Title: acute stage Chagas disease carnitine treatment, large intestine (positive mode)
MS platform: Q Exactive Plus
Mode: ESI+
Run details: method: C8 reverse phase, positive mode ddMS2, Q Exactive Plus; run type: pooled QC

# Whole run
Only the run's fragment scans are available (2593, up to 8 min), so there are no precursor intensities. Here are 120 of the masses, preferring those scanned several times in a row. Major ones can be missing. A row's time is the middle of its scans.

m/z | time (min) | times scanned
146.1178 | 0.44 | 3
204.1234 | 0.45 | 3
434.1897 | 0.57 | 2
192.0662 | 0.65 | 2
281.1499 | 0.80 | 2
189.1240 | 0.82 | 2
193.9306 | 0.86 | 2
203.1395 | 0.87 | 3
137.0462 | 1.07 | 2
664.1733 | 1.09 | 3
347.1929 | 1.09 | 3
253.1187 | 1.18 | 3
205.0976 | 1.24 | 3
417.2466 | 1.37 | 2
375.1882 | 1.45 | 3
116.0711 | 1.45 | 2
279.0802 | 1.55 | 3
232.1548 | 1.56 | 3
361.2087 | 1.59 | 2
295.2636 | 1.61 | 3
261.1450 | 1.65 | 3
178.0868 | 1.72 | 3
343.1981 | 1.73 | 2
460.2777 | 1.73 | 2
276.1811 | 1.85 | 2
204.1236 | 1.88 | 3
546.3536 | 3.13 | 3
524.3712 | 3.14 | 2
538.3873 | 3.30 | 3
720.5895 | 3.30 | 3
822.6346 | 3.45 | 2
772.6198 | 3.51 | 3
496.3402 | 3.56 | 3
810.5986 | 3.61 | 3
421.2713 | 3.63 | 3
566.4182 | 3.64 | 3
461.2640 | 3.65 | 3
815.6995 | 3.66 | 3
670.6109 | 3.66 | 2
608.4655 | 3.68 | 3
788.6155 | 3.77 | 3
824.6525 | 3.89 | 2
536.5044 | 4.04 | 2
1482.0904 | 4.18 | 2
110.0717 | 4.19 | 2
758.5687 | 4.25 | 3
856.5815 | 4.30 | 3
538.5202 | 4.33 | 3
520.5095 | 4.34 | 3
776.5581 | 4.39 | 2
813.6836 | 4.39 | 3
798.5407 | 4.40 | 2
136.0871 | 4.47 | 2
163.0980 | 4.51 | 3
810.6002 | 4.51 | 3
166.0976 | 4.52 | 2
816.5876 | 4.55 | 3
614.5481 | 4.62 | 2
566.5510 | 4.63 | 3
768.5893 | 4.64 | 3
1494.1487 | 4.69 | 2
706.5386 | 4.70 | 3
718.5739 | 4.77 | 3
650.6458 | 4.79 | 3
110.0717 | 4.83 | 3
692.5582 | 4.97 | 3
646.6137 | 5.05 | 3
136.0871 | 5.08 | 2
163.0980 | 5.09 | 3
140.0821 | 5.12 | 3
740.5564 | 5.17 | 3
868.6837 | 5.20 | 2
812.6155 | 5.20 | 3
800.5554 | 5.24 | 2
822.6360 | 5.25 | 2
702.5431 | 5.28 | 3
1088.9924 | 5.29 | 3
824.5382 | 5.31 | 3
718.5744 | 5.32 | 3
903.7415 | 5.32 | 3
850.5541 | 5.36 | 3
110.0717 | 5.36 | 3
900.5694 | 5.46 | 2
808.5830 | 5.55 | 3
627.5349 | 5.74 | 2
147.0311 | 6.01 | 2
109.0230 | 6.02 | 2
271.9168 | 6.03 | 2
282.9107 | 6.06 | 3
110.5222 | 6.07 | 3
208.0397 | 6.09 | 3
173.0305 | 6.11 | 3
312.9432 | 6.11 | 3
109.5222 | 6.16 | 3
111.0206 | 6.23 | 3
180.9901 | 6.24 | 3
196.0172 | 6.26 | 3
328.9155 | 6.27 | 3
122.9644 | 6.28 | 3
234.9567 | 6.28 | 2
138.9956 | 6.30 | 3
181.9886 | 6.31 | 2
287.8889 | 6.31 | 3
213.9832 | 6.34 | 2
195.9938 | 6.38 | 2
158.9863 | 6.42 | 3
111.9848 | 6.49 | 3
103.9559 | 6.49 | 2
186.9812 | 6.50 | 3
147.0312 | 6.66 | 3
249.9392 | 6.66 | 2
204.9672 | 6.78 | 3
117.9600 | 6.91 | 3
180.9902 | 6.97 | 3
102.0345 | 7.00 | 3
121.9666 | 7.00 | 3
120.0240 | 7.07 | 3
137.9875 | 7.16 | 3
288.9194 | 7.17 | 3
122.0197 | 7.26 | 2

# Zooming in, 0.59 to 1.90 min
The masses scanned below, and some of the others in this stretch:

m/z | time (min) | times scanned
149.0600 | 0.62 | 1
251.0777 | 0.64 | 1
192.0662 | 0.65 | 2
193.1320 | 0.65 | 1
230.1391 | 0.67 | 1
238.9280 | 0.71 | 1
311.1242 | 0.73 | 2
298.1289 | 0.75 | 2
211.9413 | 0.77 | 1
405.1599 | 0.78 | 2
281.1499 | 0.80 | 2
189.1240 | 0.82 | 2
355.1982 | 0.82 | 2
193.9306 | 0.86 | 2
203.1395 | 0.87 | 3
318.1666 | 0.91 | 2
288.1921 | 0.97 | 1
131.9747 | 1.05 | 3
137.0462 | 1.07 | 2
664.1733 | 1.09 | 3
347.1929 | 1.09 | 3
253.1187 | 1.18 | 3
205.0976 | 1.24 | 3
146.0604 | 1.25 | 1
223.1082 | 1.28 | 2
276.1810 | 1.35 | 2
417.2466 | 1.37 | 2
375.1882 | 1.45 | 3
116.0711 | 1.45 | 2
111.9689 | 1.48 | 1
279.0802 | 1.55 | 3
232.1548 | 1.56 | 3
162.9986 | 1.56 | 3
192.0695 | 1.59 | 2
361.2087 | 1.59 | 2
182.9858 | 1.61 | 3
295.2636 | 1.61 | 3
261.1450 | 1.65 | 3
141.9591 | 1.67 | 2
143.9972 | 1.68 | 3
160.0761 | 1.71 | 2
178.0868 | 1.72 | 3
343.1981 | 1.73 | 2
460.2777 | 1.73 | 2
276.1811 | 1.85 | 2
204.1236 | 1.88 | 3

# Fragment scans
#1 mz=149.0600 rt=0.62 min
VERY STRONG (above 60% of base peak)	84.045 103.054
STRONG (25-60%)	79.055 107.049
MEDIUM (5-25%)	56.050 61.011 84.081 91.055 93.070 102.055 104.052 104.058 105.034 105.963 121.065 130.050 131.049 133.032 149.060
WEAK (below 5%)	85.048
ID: C9H9O2+; most likely C9H8O2 as [M+H]+. No structure assigned.
Annotated peaks:
- 79.055 C6H7+
- 91.055 C7H7+
- 93.070 C7H9+
- 103.054 C8H7+
- 105.034 C7H5O+
- 107.049 C7H7O+
- 121.065 C8H9O+
- 131.049 C9H7O+
- 149.060 C9H9O2+ (precursor)

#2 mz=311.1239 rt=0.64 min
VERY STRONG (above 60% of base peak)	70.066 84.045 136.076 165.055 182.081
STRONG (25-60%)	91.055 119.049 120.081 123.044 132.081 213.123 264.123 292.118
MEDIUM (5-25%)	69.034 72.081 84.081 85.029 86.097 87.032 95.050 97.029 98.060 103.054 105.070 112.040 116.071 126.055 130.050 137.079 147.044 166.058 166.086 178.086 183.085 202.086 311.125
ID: C14H18N2O6, seen as [M+H]+; assigned to Glutamyltyrosine, NC(CCC(=O)NC(Cc1ccc(O)cc1)C(=O)O)C(=O)O. Likely class: Carboxylic acids and derivatives.
Annotated peaks:
- 69.034 C4H5O+
- 70.066 C4H8N+
- 72.081 C4H10N+
- 84.045 C4H6NO+
- 84.081 C5H10N+
- 85.029 C4H5O2+
- 86.097 C5H12N+
- 91.055 C7H7+ benzyl/tropylium
- 95.050 C6H7O+ from *c1ccc(O)cc1
- 97.029 C5H5O2+
- 98.060 C5H8NO+
- 103.054 C8H7+
- 105.070 C8H9+
- 112.040 C5H6NO2+
- 116.071 C5H10NO2+
- 119.049 C8H7O+
- 120.081 C8H10N+ phenylalanine immonium
- 123.044 C7H7O2+
- 126.055 C6H8NO2+
- 130.050 C5H8NO3+ from *C(=O)CCC(N)C(=O)O
- 132.081 C9H10N+
- 136.076 C8H10NO+ tyrosine immonium
- 147.044 C9H7O2+
- 165.055 C9H9O3+ from *C(Cc1ccc(O)cc1)C(=O)O
- 166.086 C9H12NO2+
- 178.086 C10H12NO2+
- 182.081 C9H12NO3+ from *NC(Cc1ccc(O)cc1)C(=O)O
- 202.086 C12H12NO2+
- 213.123 C10H17N2O3+
- 311.125 C14H19N2O6+ (precursor)
Possible structures for C14H18N2O6 [M+H]+ (probability):
- Glutamyltyrosine, NC(CCC(=O)NC(Cc1ccc(O)cc1)C(=O)O)C(=O)O, p=0.91
- not listed, p=0.09

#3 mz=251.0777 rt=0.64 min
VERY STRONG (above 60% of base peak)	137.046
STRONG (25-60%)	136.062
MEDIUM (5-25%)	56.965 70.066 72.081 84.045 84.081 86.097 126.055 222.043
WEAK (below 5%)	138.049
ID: Ion formula C10H11N4O4+; adduct and structure open. Another ion of the same compound would help confirm this.
Annotated peaks:
- 70.066 C4H8N+
- 84.045 C4H6NO+
- 126.055 C6H8NO2+
- 137.046 C5H5N4O+

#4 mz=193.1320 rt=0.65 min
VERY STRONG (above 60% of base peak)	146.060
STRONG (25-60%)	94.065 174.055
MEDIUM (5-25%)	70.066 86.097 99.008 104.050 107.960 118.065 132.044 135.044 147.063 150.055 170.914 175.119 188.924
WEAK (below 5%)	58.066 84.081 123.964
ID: Best ion formula, uncertain: C9H18N2NaO+. Another ion of the same compound would help confirm this. Much of the strong signal is not assigned to this ion.

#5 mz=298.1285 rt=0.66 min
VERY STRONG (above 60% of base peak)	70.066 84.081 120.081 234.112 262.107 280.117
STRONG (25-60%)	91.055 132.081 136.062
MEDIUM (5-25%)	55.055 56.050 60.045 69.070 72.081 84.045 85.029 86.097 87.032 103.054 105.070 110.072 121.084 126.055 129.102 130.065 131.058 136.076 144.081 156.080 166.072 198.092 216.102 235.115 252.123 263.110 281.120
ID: Ion formula C14H20NO6+; adduct and structure open. Another ion of the same compound would help confirm this.
Annotated peaks:
- 55.055 C4H7+
- 56.050 C3H6N+
- 60.045 C2H6NO+
- 69.070 C5H9+
- 70.066 C4H8N+
- 72.081 C4H10N+
- 84.045 C4H6NO+
- 84.081 C5H10N+
- 85.029 C4H5O2+
- 86.097 C5H12N+
- 91.055 C7H7+
- 103.054 C8H7+
- 105.070 C8H9+
- 120.081 C8H10N+
- 126.055 C6H8NO2+
- 130.065 C9H8N+
- 132.081 C9H10N+
- 136.062 C4H10NO4+
- 136.076 C8H10NO+
- 144.081 C10H10N+
- 156.080 C11H10N+
- 166.072 C5H12NO5+
- 198.092 C13H12NO+
- 216.102 C13H14NO2+
- 234.112 C13H16NO3+
- 252.123 C13H18NO4+
- 262.107 C14H16NO4+
- 280.117 C14H18NO5+

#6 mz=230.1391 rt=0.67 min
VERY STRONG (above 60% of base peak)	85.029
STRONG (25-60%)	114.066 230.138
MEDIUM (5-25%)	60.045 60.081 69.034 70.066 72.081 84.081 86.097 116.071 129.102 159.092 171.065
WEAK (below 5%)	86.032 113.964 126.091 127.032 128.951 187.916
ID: acylcarnitine; CAR 4:1; C11H19NO4; [M+H]+.
Annotated peaks:
- 60.045 C2H6NO+
- 60.081 C3H10N+
- 69.034 C4H5O+
- 70.066 C4H8N+
- 72.081 C4H10N+
- 84.081 C5H10N+
- 85.029 C4H5O2+
- 86.097 C5H12N+
- 126.091 C7H12NO+
- 171.065 C8H11O4+
- 230.138 C11H20NO4+ (precursor)

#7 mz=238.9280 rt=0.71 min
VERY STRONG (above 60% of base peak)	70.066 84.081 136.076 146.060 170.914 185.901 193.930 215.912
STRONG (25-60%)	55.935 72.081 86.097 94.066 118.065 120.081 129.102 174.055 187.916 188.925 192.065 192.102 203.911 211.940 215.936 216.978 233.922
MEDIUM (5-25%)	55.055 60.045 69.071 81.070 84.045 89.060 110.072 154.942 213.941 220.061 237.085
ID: Reads as inorganic or metal-containing ion. This scan alone may not settle the call.

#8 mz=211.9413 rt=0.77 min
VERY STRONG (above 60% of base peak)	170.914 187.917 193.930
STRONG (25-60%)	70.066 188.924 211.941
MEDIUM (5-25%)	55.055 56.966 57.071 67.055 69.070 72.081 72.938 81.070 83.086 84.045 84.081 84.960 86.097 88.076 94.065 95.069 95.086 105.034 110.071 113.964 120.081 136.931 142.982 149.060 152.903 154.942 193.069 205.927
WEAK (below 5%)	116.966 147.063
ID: Neutral losses: H3PO4 to 113.964.

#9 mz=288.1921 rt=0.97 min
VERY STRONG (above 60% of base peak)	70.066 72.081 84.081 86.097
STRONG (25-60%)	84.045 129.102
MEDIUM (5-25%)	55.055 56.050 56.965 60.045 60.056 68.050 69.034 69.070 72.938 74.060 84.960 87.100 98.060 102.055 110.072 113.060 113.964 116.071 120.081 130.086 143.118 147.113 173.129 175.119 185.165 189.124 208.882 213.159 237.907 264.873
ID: C13H26N3O4+; most likely C13H25N3O4 as [M+H]+. No structure assigned.
Annotated peaks:
- 55.055 C4H7+
- 56.050 C3H6N+
- 60.045 C2H6NO+
- 68.050 C4H6N+
- 69.034 C4H5O+
- 69.070 C5H9+
- 70.066 C4H8N+
- 72.081 C4H10N+
- 74.060 C3H8NO+
- 84.045 C4H6NO+
- 84.081 C5H10N+
- 86.097 C5H12N+
- 98.060 C5H8NO+
- 102.055 C4H8NO2+
- 110.072 C5H8N3+
- 113.060 C6H9O2+
- 116.071 C5H10NO2+
- 120.081 C8H10N+
- 129.102 C6H13N2O+
- 130.086 C6H12NO2+
- 143.118 C7H15N2O+
- 147.113 C6H15N2O2+
- 173.129 C8H17N2O2+
- 185.165 C10H21N2O+
- 189.124 C8H17N2O3+
- 213.159 C11H21N2O2+

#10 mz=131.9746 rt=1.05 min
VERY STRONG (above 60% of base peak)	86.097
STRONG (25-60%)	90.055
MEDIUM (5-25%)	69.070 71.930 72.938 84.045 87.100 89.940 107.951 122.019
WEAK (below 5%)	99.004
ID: No annotation.

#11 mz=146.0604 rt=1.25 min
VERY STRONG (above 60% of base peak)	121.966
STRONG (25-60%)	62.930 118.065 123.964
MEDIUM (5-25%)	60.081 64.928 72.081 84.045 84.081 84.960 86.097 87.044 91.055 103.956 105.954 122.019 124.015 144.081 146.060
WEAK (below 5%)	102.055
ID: Neutral losses: CO to 118.065. Low-mass fragments fit 118.065 C8H8N+, 91.055 C7H7+, 84.081 C5H10N+, 72.081 C4H10N+.

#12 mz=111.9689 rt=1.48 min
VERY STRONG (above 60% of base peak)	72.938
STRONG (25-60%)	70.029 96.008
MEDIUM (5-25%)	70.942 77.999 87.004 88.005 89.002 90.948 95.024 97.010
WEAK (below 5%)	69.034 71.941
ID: Unassigned.

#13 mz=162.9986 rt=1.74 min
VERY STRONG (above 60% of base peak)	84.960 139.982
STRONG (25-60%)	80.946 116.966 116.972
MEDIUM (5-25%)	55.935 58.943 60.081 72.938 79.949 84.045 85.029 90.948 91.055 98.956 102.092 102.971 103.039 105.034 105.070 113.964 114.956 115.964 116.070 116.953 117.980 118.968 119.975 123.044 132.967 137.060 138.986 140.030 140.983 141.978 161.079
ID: Reads as inorganic or metal-containing ion.

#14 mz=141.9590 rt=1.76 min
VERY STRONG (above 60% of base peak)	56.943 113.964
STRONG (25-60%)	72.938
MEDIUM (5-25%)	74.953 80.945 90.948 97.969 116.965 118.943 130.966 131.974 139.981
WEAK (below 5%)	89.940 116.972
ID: Reads as inorganic or metal-containing ion.

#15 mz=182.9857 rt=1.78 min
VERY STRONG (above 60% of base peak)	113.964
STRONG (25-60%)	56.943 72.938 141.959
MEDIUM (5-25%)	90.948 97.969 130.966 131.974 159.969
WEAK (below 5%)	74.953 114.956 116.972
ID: Reads as inorganic or metal-containing ion.

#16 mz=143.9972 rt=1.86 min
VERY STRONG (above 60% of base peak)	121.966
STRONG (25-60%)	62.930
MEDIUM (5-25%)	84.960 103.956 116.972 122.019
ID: Reads as inorganic or metal-containing ion. This scan alone may not settle the call.

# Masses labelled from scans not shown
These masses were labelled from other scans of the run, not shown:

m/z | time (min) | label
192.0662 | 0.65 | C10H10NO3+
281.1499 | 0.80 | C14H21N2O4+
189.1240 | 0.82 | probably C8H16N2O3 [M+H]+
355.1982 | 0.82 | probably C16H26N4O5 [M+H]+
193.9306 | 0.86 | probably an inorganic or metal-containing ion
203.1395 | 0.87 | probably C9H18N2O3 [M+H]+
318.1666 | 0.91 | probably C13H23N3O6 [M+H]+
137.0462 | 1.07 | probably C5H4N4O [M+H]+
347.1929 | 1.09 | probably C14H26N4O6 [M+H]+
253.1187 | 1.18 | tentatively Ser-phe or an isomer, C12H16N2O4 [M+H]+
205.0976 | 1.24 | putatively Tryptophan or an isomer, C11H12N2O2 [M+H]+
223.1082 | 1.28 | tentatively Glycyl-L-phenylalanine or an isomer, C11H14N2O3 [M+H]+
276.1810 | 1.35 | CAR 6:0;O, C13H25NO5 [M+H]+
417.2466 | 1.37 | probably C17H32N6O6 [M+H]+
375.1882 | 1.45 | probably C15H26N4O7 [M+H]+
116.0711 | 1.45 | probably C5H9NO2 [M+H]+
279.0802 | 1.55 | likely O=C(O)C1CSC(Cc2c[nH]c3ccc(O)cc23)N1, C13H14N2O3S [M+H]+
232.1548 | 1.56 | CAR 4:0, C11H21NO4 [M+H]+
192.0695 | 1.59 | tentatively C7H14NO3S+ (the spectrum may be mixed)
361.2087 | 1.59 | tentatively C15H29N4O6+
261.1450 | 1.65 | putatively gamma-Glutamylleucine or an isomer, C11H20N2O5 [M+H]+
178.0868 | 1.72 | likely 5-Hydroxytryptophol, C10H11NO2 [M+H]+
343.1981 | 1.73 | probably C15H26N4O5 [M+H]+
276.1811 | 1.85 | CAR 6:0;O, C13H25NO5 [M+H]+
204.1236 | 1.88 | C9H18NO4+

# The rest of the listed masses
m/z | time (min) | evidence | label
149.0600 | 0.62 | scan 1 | probably C9H8O2 [M+H]+
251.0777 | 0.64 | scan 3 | probably C10H11N4O4+
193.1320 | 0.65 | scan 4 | tentatively C9H18N2NaO+ (the spectrum may be mixed)
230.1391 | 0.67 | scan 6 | CAR 4:1, C11H19NO4 [M+H]+
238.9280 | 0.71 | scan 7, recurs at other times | probably an inorganic or metal-containing ion (perhaps background, or a peak's tail)
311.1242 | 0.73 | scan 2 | Glutamyltyrosine, C14H18N2O6 [M+H]+
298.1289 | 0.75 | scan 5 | probably C14H20NO6+
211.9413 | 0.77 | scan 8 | unassigned
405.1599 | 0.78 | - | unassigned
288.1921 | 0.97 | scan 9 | probably C13H25N3O4 [M+H]+
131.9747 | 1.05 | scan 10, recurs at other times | unassigned (perhaps background, or a peak's tail)
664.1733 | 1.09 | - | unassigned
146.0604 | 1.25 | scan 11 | unassigned
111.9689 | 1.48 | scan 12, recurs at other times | unassigned (perhaps background, or a peak's tail)
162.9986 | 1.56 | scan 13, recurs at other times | probably an inorganic or metal-containing ion (perhaps background, or a peak's tail)
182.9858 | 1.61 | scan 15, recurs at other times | probably an inorganic or metal-containing ion (perhaps background, or a peak's tail)
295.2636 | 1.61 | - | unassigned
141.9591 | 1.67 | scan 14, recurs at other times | probably an inorganic or metal-containing ion (perhaps background, or a peak's tail)
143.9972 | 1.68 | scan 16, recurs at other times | probably an inorganic or metal-containing ion (perhaps background, or a peak's tail)
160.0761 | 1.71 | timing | probably [M+H-H2O]+ of the molecule that gives 178.0868 (likely 5-Hydroxytryptophol)
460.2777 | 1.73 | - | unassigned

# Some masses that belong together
- At 1.72 min, 2 masses probably come from one molecule, likely 5-Hydroxytryptophol (C10H11NO2): 178.0868 [M+H]+ and 160.0761 [M+H-H2O]+.